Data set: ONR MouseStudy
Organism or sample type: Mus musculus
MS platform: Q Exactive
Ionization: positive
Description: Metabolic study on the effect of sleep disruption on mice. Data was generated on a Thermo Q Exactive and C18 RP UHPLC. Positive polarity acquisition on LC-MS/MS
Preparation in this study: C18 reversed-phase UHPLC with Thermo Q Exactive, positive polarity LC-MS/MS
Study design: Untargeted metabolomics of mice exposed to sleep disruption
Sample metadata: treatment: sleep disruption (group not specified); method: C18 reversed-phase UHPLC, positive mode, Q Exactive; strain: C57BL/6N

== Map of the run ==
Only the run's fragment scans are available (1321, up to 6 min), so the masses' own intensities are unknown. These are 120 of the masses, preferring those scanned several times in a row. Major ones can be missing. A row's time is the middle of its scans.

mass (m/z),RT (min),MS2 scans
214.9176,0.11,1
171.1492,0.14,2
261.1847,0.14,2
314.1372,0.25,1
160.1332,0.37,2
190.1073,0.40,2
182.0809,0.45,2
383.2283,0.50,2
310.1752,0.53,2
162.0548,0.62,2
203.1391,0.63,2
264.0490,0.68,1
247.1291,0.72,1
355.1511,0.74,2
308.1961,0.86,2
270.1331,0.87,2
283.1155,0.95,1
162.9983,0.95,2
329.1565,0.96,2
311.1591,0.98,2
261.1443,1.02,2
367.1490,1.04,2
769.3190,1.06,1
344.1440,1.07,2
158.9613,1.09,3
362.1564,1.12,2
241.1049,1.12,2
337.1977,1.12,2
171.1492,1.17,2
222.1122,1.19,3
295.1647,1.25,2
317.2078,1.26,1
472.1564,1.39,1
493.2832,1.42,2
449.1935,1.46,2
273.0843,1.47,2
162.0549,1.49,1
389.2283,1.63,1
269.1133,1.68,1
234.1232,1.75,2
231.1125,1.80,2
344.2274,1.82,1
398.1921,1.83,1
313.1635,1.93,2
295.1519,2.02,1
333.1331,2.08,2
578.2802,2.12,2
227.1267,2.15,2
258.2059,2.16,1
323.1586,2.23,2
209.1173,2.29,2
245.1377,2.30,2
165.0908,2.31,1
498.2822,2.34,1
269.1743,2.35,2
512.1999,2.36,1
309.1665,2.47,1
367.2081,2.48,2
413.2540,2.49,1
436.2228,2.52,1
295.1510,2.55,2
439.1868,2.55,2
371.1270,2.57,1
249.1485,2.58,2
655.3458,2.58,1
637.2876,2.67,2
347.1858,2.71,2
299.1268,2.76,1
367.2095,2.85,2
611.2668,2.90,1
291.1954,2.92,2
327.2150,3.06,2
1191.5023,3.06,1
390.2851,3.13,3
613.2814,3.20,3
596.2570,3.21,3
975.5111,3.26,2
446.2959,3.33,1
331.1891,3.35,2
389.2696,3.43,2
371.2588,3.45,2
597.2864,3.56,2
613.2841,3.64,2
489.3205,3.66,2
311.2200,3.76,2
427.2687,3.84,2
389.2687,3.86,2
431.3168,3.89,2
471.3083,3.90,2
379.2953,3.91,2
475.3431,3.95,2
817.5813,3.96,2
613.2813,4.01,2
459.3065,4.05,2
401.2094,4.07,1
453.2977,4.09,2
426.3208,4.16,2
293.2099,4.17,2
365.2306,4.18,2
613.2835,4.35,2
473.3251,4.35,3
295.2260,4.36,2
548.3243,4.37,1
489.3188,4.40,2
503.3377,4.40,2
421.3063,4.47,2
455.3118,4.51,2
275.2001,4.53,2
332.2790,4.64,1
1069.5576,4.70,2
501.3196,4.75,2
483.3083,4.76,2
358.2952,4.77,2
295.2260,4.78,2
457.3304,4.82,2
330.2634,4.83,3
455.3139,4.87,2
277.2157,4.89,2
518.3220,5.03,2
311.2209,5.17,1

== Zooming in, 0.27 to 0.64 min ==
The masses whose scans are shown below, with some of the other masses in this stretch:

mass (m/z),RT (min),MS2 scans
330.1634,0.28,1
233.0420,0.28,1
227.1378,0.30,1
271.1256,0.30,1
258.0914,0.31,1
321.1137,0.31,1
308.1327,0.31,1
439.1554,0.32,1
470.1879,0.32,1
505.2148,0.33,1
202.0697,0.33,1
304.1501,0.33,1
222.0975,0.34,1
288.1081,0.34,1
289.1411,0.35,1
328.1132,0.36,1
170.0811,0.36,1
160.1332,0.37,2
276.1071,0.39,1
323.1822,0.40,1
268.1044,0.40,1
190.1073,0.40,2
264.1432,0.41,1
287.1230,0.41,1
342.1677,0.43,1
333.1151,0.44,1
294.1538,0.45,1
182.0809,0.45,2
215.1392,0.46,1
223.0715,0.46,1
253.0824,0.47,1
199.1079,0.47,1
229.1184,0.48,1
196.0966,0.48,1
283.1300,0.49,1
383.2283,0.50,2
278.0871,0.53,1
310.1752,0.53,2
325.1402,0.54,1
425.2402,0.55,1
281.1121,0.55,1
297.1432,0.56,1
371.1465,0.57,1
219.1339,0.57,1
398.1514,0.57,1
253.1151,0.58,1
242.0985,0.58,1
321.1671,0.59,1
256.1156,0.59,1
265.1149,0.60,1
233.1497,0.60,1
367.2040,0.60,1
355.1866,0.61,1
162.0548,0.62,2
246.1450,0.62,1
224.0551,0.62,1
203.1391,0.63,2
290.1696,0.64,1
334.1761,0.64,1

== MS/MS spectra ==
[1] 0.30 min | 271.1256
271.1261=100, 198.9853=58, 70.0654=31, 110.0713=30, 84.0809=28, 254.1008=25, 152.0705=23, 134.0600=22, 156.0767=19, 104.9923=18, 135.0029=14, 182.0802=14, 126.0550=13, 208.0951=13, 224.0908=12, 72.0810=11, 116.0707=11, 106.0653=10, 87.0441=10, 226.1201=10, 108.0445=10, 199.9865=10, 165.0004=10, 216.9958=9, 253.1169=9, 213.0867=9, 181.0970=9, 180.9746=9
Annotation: Tentative composition C10H20N2NaO5+. Another ion of the same compound would help confirm this.
Peaks:
70.0654 = C4H8N+
72.0810 = C4H10N+ (loss of C6H10NNaO5)
84.0809 = C5H10N+ (loss of C5H10NNaO5)
87.0441 = C4H7O2+ (loss of C6H13N2NaO3)
106.0653 = C7H8N+
108.0445 = C6H6NO+
116.0707 = C5H10NO2+ (loss of C5H10NNaO3)
126.0550 = C6H8NO2+
134.0600 = C8H8NO+
135.0029 = C2H3N2O5+ (loss of C8H17Na)
152.0705 = C8H10NO2+
181.0970 = C9H13N2O2+
182.0802 = C9H12NO3+
208.0951 = C9H15NNaO3+ (loss of CH5NO2)
224.0908 = C9H15NNaO4+ (loss of CH5NO)
253.1169 = C10H18N2NaO4+ (loss of H2O)
254.1008 = C10H17NNaO5+ (loss of NH3)
271.1261 = precursor

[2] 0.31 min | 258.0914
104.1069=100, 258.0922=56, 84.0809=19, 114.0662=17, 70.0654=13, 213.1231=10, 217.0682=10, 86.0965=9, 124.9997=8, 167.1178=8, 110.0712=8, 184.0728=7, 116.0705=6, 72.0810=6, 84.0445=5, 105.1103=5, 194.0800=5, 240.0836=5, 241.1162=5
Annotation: Small ions: 116.0705 C5H10NO2+, 104.1069 C5H14NO+, 86.0965 C5H12N+, 84.0809 C5H10N+, 84.0445 C4H6NO+, 72.0810 C4H10N+, 70.0654 C4H8N+. Formula candidates: C10H16N3O3S+, score 0.36. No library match.

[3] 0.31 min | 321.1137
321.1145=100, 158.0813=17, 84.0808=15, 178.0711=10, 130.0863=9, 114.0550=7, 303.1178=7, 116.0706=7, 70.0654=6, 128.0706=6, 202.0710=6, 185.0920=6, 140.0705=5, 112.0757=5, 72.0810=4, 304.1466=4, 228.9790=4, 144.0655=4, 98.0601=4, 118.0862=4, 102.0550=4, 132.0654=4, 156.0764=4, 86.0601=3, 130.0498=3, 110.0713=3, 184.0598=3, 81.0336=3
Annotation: Small ions: 156.0764 C6H10N3O2+, 118.0862 C5H12NO2+, 116.0706 C5H10NO2+, 114.0550 C5H8NO2+, 102.0550 C4H8NO2+, 86.0601 C4H8NO+, 84.0808 C5H10N+, 72.0810 C4H10N+, 70.0654 C4H8N+. No formula scored well. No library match.

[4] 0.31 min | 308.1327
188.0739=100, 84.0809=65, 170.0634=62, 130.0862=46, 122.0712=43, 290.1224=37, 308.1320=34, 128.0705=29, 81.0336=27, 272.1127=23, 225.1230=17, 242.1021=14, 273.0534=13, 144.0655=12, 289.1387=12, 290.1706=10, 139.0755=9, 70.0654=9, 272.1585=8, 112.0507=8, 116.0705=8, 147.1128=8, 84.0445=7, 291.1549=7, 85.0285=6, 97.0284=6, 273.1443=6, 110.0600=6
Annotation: Ion C12H22NO8+, likely [M+H]+ of C12H21NO8; structure open. This scan alone may not settle the call.
Peaks:
70.0654 = C4H8N+
81.0336 = C5H5O+
84.0445 = C4H6NO+
84.0809 = C5H10N+
85.0285 = C4H5O2+
97.0284 = C5H5O2+
110.0600 = C6H8NO+ (loss of C6H14O7)
116.0705 = C5H10NO2+ (loss of C7H12O6)
128.0705 = C6H10NO2+ (loss of C6H12O6)
130.0862 = C6H12NO2+ (loss of C6H10O6)
139.0755 = C8H11O2+ (loss of C4H11NO6)
144.0655 = C6H10NO3+ (loss of C6H12O5)
242.1021 = C11H16NO5+
272.1127 = C12H18NO6+ (loss of 2 H2O)
290.1224 = C12H20NO7+ (loss of H2O)
308.1320 = precursor
Chance of each structure for C12H21NO8 [M+H]+:
CC(C)CC(NC(=O)C1OC(O)C(O)C(O)C1O)C(=O)O (in silico), p=10%
not listed, p=90%

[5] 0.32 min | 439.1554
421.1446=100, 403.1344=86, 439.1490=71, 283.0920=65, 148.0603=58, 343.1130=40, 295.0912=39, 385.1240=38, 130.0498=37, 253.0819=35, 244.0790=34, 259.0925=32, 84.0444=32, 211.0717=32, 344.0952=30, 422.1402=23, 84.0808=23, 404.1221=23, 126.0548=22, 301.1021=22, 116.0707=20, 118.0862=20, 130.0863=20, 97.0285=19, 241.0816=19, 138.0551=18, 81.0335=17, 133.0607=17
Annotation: Mass differences fit H2O to 421.1446, 2 H2O to 403.1344, 3 H2O to 385.1240, C6H12O6 to 259.0925. Small ions: 130.0498 C5H8NO3+, 118.0862 C5H12NO2+, 116.0707 C5H10NO2+, 84.0808 C5H10N+, 84.0444 C4H6NO+. No formula scored well. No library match.

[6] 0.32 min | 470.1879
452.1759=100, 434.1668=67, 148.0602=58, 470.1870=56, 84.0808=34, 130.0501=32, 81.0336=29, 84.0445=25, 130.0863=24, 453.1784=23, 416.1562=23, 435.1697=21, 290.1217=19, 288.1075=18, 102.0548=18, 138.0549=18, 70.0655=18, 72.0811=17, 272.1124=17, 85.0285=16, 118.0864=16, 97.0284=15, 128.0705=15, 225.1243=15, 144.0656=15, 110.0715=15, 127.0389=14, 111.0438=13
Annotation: Mass differences fit H2O to 452.1759, 2 H2O to 434.1668, 3 H2O to 416.1562. Small ions: 144.0656 C6H10NO3+, 130.0501 C5H8NO3+, 118.0864 C5H12NO2+, 102.0548 C4H8NO2+, 85.0285 C4H5O2+, 84.0808 C5H10N+, 84.0445 C4H6NO+, 72.0811 C4H10N+, 70.0655 C4H8N+. No formula scored well. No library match.

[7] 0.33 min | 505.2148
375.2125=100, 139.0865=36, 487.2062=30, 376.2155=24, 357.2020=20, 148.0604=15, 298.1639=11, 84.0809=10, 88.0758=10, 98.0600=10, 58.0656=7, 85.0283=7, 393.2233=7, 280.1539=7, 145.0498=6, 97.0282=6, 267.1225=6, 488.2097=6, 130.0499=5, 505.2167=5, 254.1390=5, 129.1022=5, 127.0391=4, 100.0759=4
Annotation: Mass differences fit H2O to 487.2062. Small ions: 130.0499 C5H8NO3+, 88.0758 C4H10NO+, 85.0283 C4H5O2+, 84.0809 C5H10N+, 58.0656 C3H8N+. Formula candidates: C25H33N2O9+, score 0.13. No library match.

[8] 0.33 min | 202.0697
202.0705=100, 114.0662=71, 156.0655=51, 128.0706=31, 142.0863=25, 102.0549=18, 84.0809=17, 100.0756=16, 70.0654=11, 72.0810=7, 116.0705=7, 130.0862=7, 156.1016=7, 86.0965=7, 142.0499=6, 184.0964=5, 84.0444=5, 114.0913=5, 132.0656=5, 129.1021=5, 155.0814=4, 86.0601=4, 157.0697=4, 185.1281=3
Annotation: Ion C8H12NO5+, likely [M+H]+ of C8H11NO5; structure open.
Peaks:
70.0654 = C4H8N+ (loss of C4H4O5)
72.0810 = C4H10N+ (loss of C4H2O5)
84.0444 = C4H6NO+ (loss of C4H6O4)
84.0809 = C5H10N+ (loss of C3H2O5)
86.0601 = C4H8NO+ (loss of C4H4O4)
86.0965 = C5H12N+ (loss of C3O5)
100.0756 = C5H10NO+ (loss of C3H2O4)
102.0549 = C4H8NO2+ (loss of C4H4O3)
114.0913 = C6H12NO+ (loss of C2O4)
116.0705 = C5H10NO2+ (loss of C3H2O3)
128.0706 = C6H10NO2+ (loss of C2H2O3)
130.0862 = C6H12NO2+ (loss of C2O3)
132.0656 = C5H10NO3+ (loss of C3H2O2)
142.0499 = C6H8NO3+ (loss of C2H4O2)
156.0655 = C7H10NO3+ (loss of CH2O2)
202.0705 = precursor

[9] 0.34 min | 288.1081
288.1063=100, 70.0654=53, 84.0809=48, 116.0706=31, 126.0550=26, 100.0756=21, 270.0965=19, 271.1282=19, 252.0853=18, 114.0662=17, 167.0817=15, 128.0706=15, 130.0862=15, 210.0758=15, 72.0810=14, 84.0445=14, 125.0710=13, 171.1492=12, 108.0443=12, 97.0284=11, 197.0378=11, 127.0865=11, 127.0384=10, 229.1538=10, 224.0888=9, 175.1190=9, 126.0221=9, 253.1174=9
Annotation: Tentative composition C12H18NO7+.
Peaks:
70.0654 = C4H8N+
72.0810 = C4H10N+
84.0445 = C4H6NO+
84.0809 = C5H10N+
97.0284 = C5H5O2+ (loss of C7H13NO5)
100.0756 = C5H10NO+ (loss of C7H8O6)
108.0443 = C6H6NO+ (loss of C6H12O6)
116.0706 = C5H10NO2+ (loss of C7H8O5)
126.0550 = C6H8NO2+ (loss of C6H10O5)
127.0384 = C6H7O3+ (loss of C6H11NO4)
128.0706 = C6H10NO2+ (loss of C6H8O5)
130.0862 = C6H12NO2+ (loss of C6H6O5)
210.0758 = C10H12NO4+ (loss of C2H6O3)
252.0853 = C12H14NO5+ (loss of 2 H2O)
270.0965 = C12H16NO6+ (loss of H2O)
288.1063 = precursor

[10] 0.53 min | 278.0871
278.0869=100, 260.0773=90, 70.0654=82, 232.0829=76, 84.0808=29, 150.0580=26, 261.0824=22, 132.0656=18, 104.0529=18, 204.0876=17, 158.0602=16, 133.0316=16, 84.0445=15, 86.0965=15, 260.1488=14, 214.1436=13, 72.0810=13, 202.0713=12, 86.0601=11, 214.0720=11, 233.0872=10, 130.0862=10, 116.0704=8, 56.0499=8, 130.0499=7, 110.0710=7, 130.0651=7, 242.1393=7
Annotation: Mass differences fit H2O to 260.0773, CH2O2 to 232.0829, CH2O2 + H2O to 214.0720, C2H2O3 to 204.0876. Formula candidates: C10H16NO8+, score 0.76; C11H20NO3S2+, score 0.17. The first would be C10H15NO8 as [M+H]+. Assuming C10H16NO8+: assigned ions: 260.0773 C10H14NO7+, 232.0829 C9H14NO6+, 214.0720 C9H12NO5+, 204.0876 C8H14NO5+, 202.0713 C8H12NO5+, 132.0656 C5H10NO3+, 130.0862 C6H12NO2+, 130.0651 C9H8N+, 130.0499 C5H8NO3+, 116.0704 C5H10NO2+, 86.0965 C5H12N+, 86.0601 C4H8NO+, 84.0808 C5H10N+, 84.0445 C4H6NO+, 72.0810 C4H10N+, 70.0654 C4H8N+, 56.0499 C3H6N+. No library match.

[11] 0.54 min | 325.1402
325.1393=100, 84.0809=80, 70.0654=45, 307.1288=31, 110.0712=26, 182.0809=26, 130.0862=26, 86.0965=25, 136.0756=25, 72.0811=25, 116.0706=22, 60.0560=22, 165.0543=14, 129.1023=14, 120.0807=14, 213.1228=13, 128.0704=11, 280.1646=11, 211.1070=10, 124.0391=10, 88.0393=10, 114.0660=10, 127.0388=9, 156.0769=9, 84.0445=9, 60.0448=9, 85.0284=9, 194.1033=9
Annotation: Ion C15H21N2O6+, likely [M+H]+ of C15H20N2O6; structure open. This scan alone may not settle the call.
Peaks:
60.0448 = C2H6NO+
70.0654 = C4H8N+
72.0811 = C4H10N+
84.0445 = C4H6NO+
84.0809 = C5H10N+
85.0284 = C4H5O2+
86.0965 = C5H12N+
88.0393 = C3H6NO2+
116.0706 = C5H10NO2+
120.0807 = C8H10N+
124.0391 = C6H6NO2+
127.0388 = C6H7O3+ (loss of C9H14N2O3)
128.0704 = C6H10NO2+ (loss of C9H11NO4)
129.1023 = C6H13N2O+ (loss of C9H8O5)
130.0862 = C6H12NO2+ (loss of C9H9NO4)
136.0756 = C8H10NO+ (loss of C7H11NO5)
165.0543 = C9H9O3+ (loss of C6H12N2O3)
182.0809 = C9H12NO3+ (loss of C6H9NO3)
194.1033 = C7H16NO5+ (loss of C8H5NO)
211.1070 = C10H15N2O3+ (loss of C5H6O3)
213.1228 = C10H17N2O3+ (loss of C5H4O3)
307.1288 = C15H19N2O5+ (loss of H2O)
325.1393 = precursor

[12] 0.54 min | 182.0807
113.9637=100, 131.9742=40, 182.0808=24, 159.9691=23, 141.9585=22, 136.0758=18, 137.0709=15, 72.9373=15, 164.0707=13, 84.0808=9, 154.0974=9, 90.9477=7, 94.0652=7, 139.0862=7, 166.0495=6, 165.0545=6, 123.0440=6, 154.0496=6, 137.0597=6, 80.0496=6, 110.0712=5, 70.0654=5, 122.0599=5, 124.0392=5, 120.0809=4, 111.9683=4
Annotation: Tentative composition C9H12NO3+. This scan alone may not settle the call. Much of the strong signal is not assigned to this ion.

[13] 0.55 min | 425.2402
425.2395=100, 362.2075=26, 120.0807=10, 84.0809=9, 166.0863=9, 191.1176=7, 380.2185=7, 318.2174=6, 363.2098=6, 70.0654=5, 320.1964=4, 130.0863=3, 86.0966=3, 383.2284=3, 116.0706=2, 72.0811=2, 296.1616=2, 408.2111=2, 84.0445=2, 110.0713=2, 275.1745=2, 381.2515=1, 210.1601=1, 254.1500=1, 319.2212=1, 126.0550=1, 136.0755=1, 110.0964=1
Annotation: Tentative composition C20H33N4O6+. This scan alone may not settle the call.
Peaks:
70.0654 = C4H8N+
72.0811 = C4H10N+
84.0445 = C4H6NO+
84.0809 = C5H10N+
86.0966 = C5H12N+
110.0713 = C5H8N3+
110.0964 = C7H12N+
116.0706 = C5H10NO2+
120.0807 = C8H10N+
126.0550 = C6H8NO2+
130.0863 = C6H12NO2+
136.0755 = C8H10NO+
166.0863 = C9H12NO2+
191.1176 = C11H15N2O+
210.1601 = C11H20N3O+
254.1500 = C12H20N3O3+ (loss of C8H13NO3)
275.1745 = C16H23N2O2+ (loss of C4H10N2O4)
296.1616 = C14H22N3O4+ (loss of C6H11NO2)
318.2174 = C18H28N3O2+ (loss of C2H5NO4)
320.1964 = C17H26N3O3+ (loss of C3H7NO3)
362.2075 = C19H28N3O4+ (loss of CH5NO2)
380.2185 = C19H30N3O5+ (loss of CH3NO)
381.2515 = C19H33N4O4+ (loss of CO2)
383.2284 = C18H31N4O5+ (loss of C2H2O)
408.2111 = C20H30N3O6+ (loss of NH3)
425.2395 = precursor

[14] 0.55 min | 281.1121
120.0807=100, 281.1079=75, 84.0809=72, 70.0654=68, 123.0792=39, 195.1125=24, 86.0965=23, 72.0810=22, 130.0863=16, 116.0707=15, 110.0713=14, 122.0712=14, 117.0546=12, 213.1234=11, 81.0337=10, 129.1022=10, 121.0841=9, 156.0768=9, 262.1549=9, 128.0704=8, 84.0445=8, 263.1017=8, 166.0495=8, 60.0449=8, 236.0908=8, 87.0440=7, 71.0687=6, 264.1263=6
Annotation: Mass differences fit C3H2O3 to 195.1125. Small ions: 120.0807 C8H10N+, 117.0546 C5H9O3+, 116.0707 C5H10NO2+, 87.0440 C4H7O2+, 86.0965 C5H12N+, 84.0809 C5H10N+, 84.0445 C4H6NO+, 72.0810 C4H10N+, 70.0654 C4H8N+, 60.0449 C2H6NO+. No formula scored well. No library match.

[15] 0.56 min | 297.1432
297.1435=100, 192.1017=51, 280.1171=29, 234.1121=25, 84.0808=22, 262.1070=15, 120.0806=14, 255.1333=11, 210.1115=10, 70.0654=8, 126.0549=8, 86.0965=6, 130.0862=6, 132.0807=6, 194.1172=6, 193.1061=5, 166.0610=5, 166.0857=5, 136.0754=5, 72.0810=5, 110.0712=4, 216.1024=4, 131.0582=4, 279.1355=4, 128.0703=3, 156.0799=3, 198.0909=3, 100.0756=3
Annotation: Ion C14H21N2O5+, likely [M+H]+ of C14H20N2O5; structure open. This scan alone may not settle the call.
Peaks:
70.0654 = C4H8N+
72.0810 = C4H10N+
84.0808 = C5H10N+
86.0965 = C5H12N+
100.0756 = C5H10NO+ (loss of C9H11NO4)
120.0806 = C8H10N+ (loss of C6H11NO5)
126.0549 = C6H8NO2+ (loss of C8H13NO3)
128.0703 = C6H10NO2+ (loss of C8H11NO3)
130.0862 = C6H12NO2+ (loss of C8H9NO3)
132.0807 = C9H10N+ (loss of C5H11NO5)
136.0754 = C8H10NO+ (loss of C6H11NO4)
156.0799 = C11H10N+
166.0857 = C9H12NO2+ (loss of C5H9NO3)
192.1017 = C11H14NO2+ (loss of C3H7NO3)
194.1172 = C11H16NO2+ (loss of C3H5NO3)
198.0909 = C13H12NO+
210.1115 = C11H16NO3+ (loss of C3H5NO2)
216.1024 = C13H14NO2+
234.1121 = C13H16NO3+ (loss of CH5NO2)
255.1333 = C12H19N2O4+ (loss of C2H2O)
262.1070 = C14H16NO4+ (loss of H2O + NH3)
279.1355 = C14H19N2O4+ (loss of H2O)
280.1171 = C14H18NO5+ (loss of NH3)
297.1435 = precursor
Chance of each structure for C14H20N2O5 [M+H]+:
CC(=O)NC(CCCCn1cc(O)c(=O)cc1C)C(=O)O (in silico), p=6%
CC(=O)NC(CCCCn1ccc(=O)c(O)c1C)C(=O)O (in silico), p=4%
CC(=O)NC(CCCCNCC(=O)c1ccco1)C(=O)O (in silico), p=3%
not listed, p=87%

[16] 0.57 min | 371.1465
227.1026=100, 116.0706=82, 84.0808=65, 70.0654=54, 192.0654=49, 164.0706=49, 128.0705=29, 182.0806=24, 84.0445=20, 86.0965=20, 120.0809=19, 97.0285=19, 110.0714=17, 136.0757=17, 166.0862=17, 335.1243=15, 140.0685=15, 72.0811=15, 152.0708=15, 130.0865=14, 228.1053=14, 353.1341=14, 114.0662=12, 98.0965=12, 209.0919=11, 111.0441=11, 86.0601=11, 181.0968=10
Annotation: Tentative composition C16H23N2O8+.
Peaks:
70.0654 = C4H8N+
72.0811 = C4H10N+
84.0445 = C4H6NO+
84.0808 = C5H10N+
86.0601 = C4H8NO+
86.0965 = C5H12N+
97.0285 = C5H5O2+
98.0965 = C6H12N+
111.0441 = C6H7O2+
116.0706 = C5H10NO2+
120.0809 = C8H10N+
128.0705 = C6H10NO2+
130.0865 = C6H12NO2+
136.0757 = C8H10NO+
152.0708 = C8H10NO2+
164.0706 = C9H10NO2+
166.0862 = C9H12NO2+
181.0968 = C9H13N2O2+ (loss of C7H10O6)
182.0806 = C9H12NO3+ (loss of C7H11NO5)
192.0654 = C10H10NO3+ (loss of C6H13NO5)
209.0919 = C10H13N2O3+ (loss of C6H10O5)
227.1026 = C10H15N2O4+ (loss of C6H8O4)
335.1243 = C16H19N2O6+ (loss of 2 H2O)
353.1341 = C16H21N2O7+ (loss of H2O)

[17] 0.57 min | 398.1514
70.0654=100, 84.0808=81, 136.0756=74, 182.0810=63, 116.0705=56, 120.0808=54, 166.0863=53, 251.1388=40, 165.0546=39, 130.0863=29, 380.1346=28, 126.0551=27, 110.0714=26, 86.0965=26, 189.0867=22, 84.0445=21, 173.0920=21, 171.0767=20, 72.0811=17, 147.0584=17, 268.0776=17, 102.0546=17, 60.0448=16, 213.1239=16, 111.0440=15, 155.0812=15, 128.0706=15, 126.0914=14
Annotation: Tentative composition C15H25N3NaO8+. Another ion of the same compound would help confirm this.
Peaks:
60.0448 = C2H6NO+
70.0654 = C4H8N+
72.0811 = C4H10N+
84.0445 = C4H6NO+
84.0808 = C5H10N+
86.0965 = C5H12N+
102.0546 = C4H8NO2+
110.0714 = C5H8N3+
111.0440 = C6H7O2+
116.0705 = C5H10NO2+
120.0808 = C8H10N+
126.0551 = C6H8NO2+
126.0914 = C7H12NO+
128.0706 = C6H10NO2+
130.0863 = C6H12NO2+
136.0756 = C8H10NO+
155.0812 = C7H11N2O2+
165.0546 = C9H9O3+
166.0863 = C9H12NO2+
171.0767 = C7H11N2O3+
173.0920 = C7H13N2O3+
182.0810 = C9H12NO3+
189.0867 = C7H13N2O4+
251.1388 = C13H19N2O3+ (loss of C2H6NNaO5)

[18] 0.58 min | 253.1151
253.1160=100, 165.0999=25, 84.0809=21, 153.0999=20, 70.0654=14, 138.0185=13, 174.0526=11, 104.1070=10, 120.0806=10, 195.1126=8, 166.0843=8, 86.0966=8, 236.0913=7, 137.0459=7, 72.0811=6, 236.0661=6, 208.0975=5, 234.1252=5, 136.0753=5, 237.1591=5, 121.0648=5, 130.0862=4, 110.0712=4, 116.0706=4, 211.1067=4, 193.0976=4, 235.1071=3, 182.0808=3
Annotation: [M+Na]+ of C10H18N2O4; best candidate, uncertain: N,N'-Diacetyl-lysine, CC(=O)NCCCCC(NC(C)=O)C(=O)O.
Peaks:
70.0654 = C4H8N+ (loss of C6H10NNaO4)
72.0811 = C4H10N+ (loss of C6H8NNaO4)
84.0809 = C5H10N+ (loss of C5H8NNaO4)
86.0966 = C5H12N+ (loss of C5H6NNaO4)
104.1070 = C5H14NO+ (loss of C5H4NNaO3)
116.0706 = C5H10NO2+ (loss of C5H8NNaO2)
120.0806 = C8H10N+
121.0648 = C8H9O+
130.0862 = C6H12NO2+ (loss of C4H6NNaO2)
136.0753 = C8H10NO+
138.0185 = C6H4NO3+
153.0999 = C6H14N2NaO+ (loss of C4H4O3)
165.0999 = C7H14N2NaO+ (loss of C3H4O3)
166.0843 = C7H13NNaO2+ (loss of C3H5NO2)
182.0808 = C9H12NO3+
193.0976 = C10H13N2O2+
195.1126 = C10H15N2O2+
253.1160 = precursor
Chance of each structure for C10H18N2O4 [M+Na]+:
N,N'-Diacetyl-lysine, CC(=O)NCCCCC(NC(C)=O)C(=O)O, p=61%
not listed, p=39%

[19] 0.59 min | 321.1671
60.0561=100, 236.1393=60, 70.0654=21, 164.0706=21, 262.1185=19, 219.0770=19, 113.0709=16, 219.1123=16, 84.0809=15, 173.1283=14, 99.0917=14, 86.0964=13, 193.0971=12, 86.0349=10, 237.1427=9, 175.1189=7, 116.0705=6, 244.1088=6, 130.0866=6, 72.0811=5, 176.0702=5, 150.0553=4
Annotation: Small ions: 130.0866 C6H12NO2+, 116.0705 C5H10NO2+, 113.0709 C5H9N2O+, 99.0917 C5H11N2+, 86.0964 C5H12N+, 84.0809 C5H10N+, 72.0811 C4H10N+, 70.0654 C4H8N+. Formula candidates: C14H21N6O3+, score 0.14. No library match.

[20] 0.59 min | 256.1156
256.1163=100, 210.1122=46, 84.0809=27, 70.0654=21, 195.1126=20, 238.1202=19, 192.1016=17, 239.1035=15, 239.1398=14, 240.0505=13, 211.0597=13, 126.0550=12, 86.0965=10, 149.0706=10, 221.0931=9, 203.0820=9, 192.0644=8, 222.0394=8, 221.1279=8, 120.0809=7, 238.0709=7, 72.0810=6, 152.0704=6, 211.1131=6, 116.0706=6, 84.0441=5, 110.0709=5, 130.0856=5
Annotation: Tentative composition C12H18NO5+. This scan alone may not settle the call.
Peaks:
70.0654 = C4H8N+ (loss of C8H10O5)
72.0810 = C4H10N+ (loss of C8H8O5)
84.0441 = C4H6NO+ (loss of C8H12O4)
84.0809 = C5H10N+ (loss of C7H8O5)
86.0965 = C5H12N+ (loss of C7H6O5)
116.0706 = C5H10NO2+ (loss of C7H8O3)
120.0809 = C8H10N+ (loss of C4H8O5)
126.0550 = C6H8NO2+ (loss of C6H10O3)
130.0856 = C6H12NO2+ (loss of C6H6O3)
152.0704 = C8H10NO2+ (loss of C4H8O3)
192.0644 = C10H10NO3+
192.1016 = C11H14NO2+ (loss of CH2O2 + H2O)
210.1122 = C11H16NO3+ (loss of CH2O2)
211.0597 = C10H11O5+ (loss of C2H7N)
256.1163 = precursor

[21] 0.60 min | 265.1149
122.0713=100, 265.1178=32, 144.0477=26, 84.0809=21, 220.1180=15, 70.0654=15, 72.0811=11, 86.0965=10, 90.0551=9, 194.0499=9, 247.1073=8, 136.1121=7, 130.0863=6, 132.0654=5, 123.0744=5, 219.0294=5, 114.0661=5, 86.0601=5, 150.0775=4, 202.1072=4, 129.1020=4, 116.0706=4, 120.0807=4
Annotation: Small ions: 136.1121 C9H14N+, 132.0654 C5H10NO3+, 90.0551 C3H8NO2+, 86.0965 C5H12N+, 84.0809 C5H10N+, 72.0811 C4H10N+, 70.0654 C4H8N+. Formula candidates: C8H17N4O6+, score 0.24. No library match.

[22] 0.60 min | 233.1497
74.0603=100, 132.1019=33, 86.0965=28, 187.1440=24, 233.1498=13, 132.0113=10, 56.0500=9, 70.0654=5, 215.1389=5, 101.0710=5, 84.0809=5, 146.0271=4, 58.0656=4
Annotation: Ion C10H21N2O4+, likely [M+H]+ of C10H20N2O4; structure open.
Peaks:
56.0500 = C3H6N+ (loss of C7H15NO4)
58.0656 = C3H8N+ (loss of C7H13NO4)
70.0654 = C4H8N+ (loss of C6H13NO4)
74.0603 = C3H8NO+ (loss of C7H13NO3)
84.0809 = C5H10N+ (loss of C5H11NO4)
86.0965 = C5H12N+ (loss of C5H9NO4)
101.0710 = C4H9N2O+ (loss of C6H12O3)
132.1019 = C6H14NO2+ (loss of C4H7NO2)
187.1440 = C9H19N2O2+ (loss of CH2O2)
215.1389 = C10H19N2O3+ (loss of H2O)
233.1498 = precursor

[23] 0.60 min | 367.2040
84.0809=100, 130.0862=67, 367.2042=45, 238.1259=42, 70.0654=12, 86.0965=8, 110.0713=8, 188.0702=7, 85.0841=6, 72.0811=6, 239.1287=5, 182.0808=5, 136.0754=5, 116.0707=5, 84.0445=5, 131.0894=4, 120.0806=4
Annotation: Small ions: 86.0965 C5H12N+, 84.0809 C5H10N+, 72.0811 C4H10N+, 70.0654 C4H8N+. Formula candidates: C19H31N2O3S+, score 0.26. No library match.

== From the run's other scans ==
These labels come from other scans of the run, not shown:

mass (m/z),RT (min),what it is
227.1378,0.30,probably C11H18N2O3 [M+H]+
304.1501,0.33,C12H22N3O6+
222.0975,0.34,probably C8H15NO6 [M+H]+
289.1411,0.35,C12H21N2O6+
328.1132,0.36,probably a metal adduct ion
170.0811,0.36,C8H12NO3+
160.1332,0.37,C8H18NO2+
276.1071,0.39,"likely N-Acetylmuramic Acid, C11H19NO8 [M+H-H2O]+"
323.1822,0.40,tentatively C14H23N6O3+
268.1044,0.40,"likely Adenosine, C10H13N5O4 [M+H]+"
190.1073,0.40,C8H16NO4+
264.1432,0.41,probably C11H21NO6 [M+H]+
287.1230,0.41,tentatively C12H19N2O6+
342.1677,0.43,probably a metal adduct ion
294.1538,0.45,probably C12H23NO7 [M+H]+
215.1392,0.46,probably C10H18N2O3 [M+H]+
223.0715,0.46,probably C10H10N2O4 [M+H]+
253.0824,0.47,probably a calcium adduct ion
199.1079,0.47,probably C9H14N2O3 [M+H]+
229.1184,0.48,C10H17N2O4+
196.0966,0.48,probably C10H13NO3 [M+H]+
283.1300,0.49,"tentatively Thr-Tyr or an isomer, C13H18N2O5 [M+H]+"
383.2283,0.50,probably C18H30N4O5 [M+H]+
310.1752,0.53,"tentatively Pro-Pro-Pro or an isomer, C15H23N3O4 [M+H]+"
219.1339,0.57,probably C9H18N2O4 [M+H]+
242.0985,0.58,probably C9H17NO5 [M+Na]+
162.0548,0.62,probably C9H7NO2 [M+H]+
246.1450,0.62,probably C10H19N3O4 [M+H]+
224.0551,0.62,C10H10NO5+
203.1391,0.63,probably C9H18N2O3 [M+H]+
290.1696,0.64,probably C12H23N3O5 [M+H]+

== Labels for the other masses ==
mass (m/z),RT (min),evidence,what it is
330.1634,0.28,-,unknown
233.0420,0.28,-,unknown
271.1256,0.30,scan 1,tentatively C10H20N2NaO5+
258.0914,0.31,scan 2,unknown
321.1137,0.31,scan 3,unknown
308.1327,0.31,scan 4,probably C12H21NO8 [M+H]+
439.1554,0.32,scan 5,unknown
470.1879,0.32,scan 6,unknown
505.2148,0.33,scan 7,unknown
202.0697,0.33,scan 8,probably C8H11NO5 [M+H]+
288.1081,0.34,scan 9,tentatively C12H18NO7+
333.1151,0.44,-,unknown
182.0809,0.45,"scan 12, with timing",probably [M+H-NH3]+ of the molecule that gives 199.1079 (C9H14N2O3)
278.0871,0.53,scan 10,unknown
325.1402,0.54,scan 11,probably C15H20N2O6 [M+H]+
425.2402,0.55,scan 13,tentatively C20H33N4O6+
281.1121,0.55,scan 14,unknown
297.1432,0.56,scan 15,probably C14H20N2O5 [M+H]+
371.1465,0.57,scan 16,tentatively C16H23N2O8+
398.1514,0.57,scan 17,tentatively C15H25N3NaO8+
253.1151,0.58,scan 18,"tentatively N,N'-Diacetyl-lysine, C10H18N2O4 [M+Na]+"
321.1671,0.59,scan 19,unknown
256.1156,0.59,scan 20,tentatively C12H18NO5+
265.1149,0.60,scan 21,unknown
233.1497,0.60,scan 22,probably C10H20N2O4 [M+H]+
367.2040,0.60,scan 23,unknown
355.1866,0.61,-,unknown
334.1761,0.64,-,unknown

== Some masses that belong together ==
- At 0.47 min, 2 masses probably come from one molecule, C9H14N2O3: 199.1079 [M+H]+ and 182.0809 [M+H-NH3]+.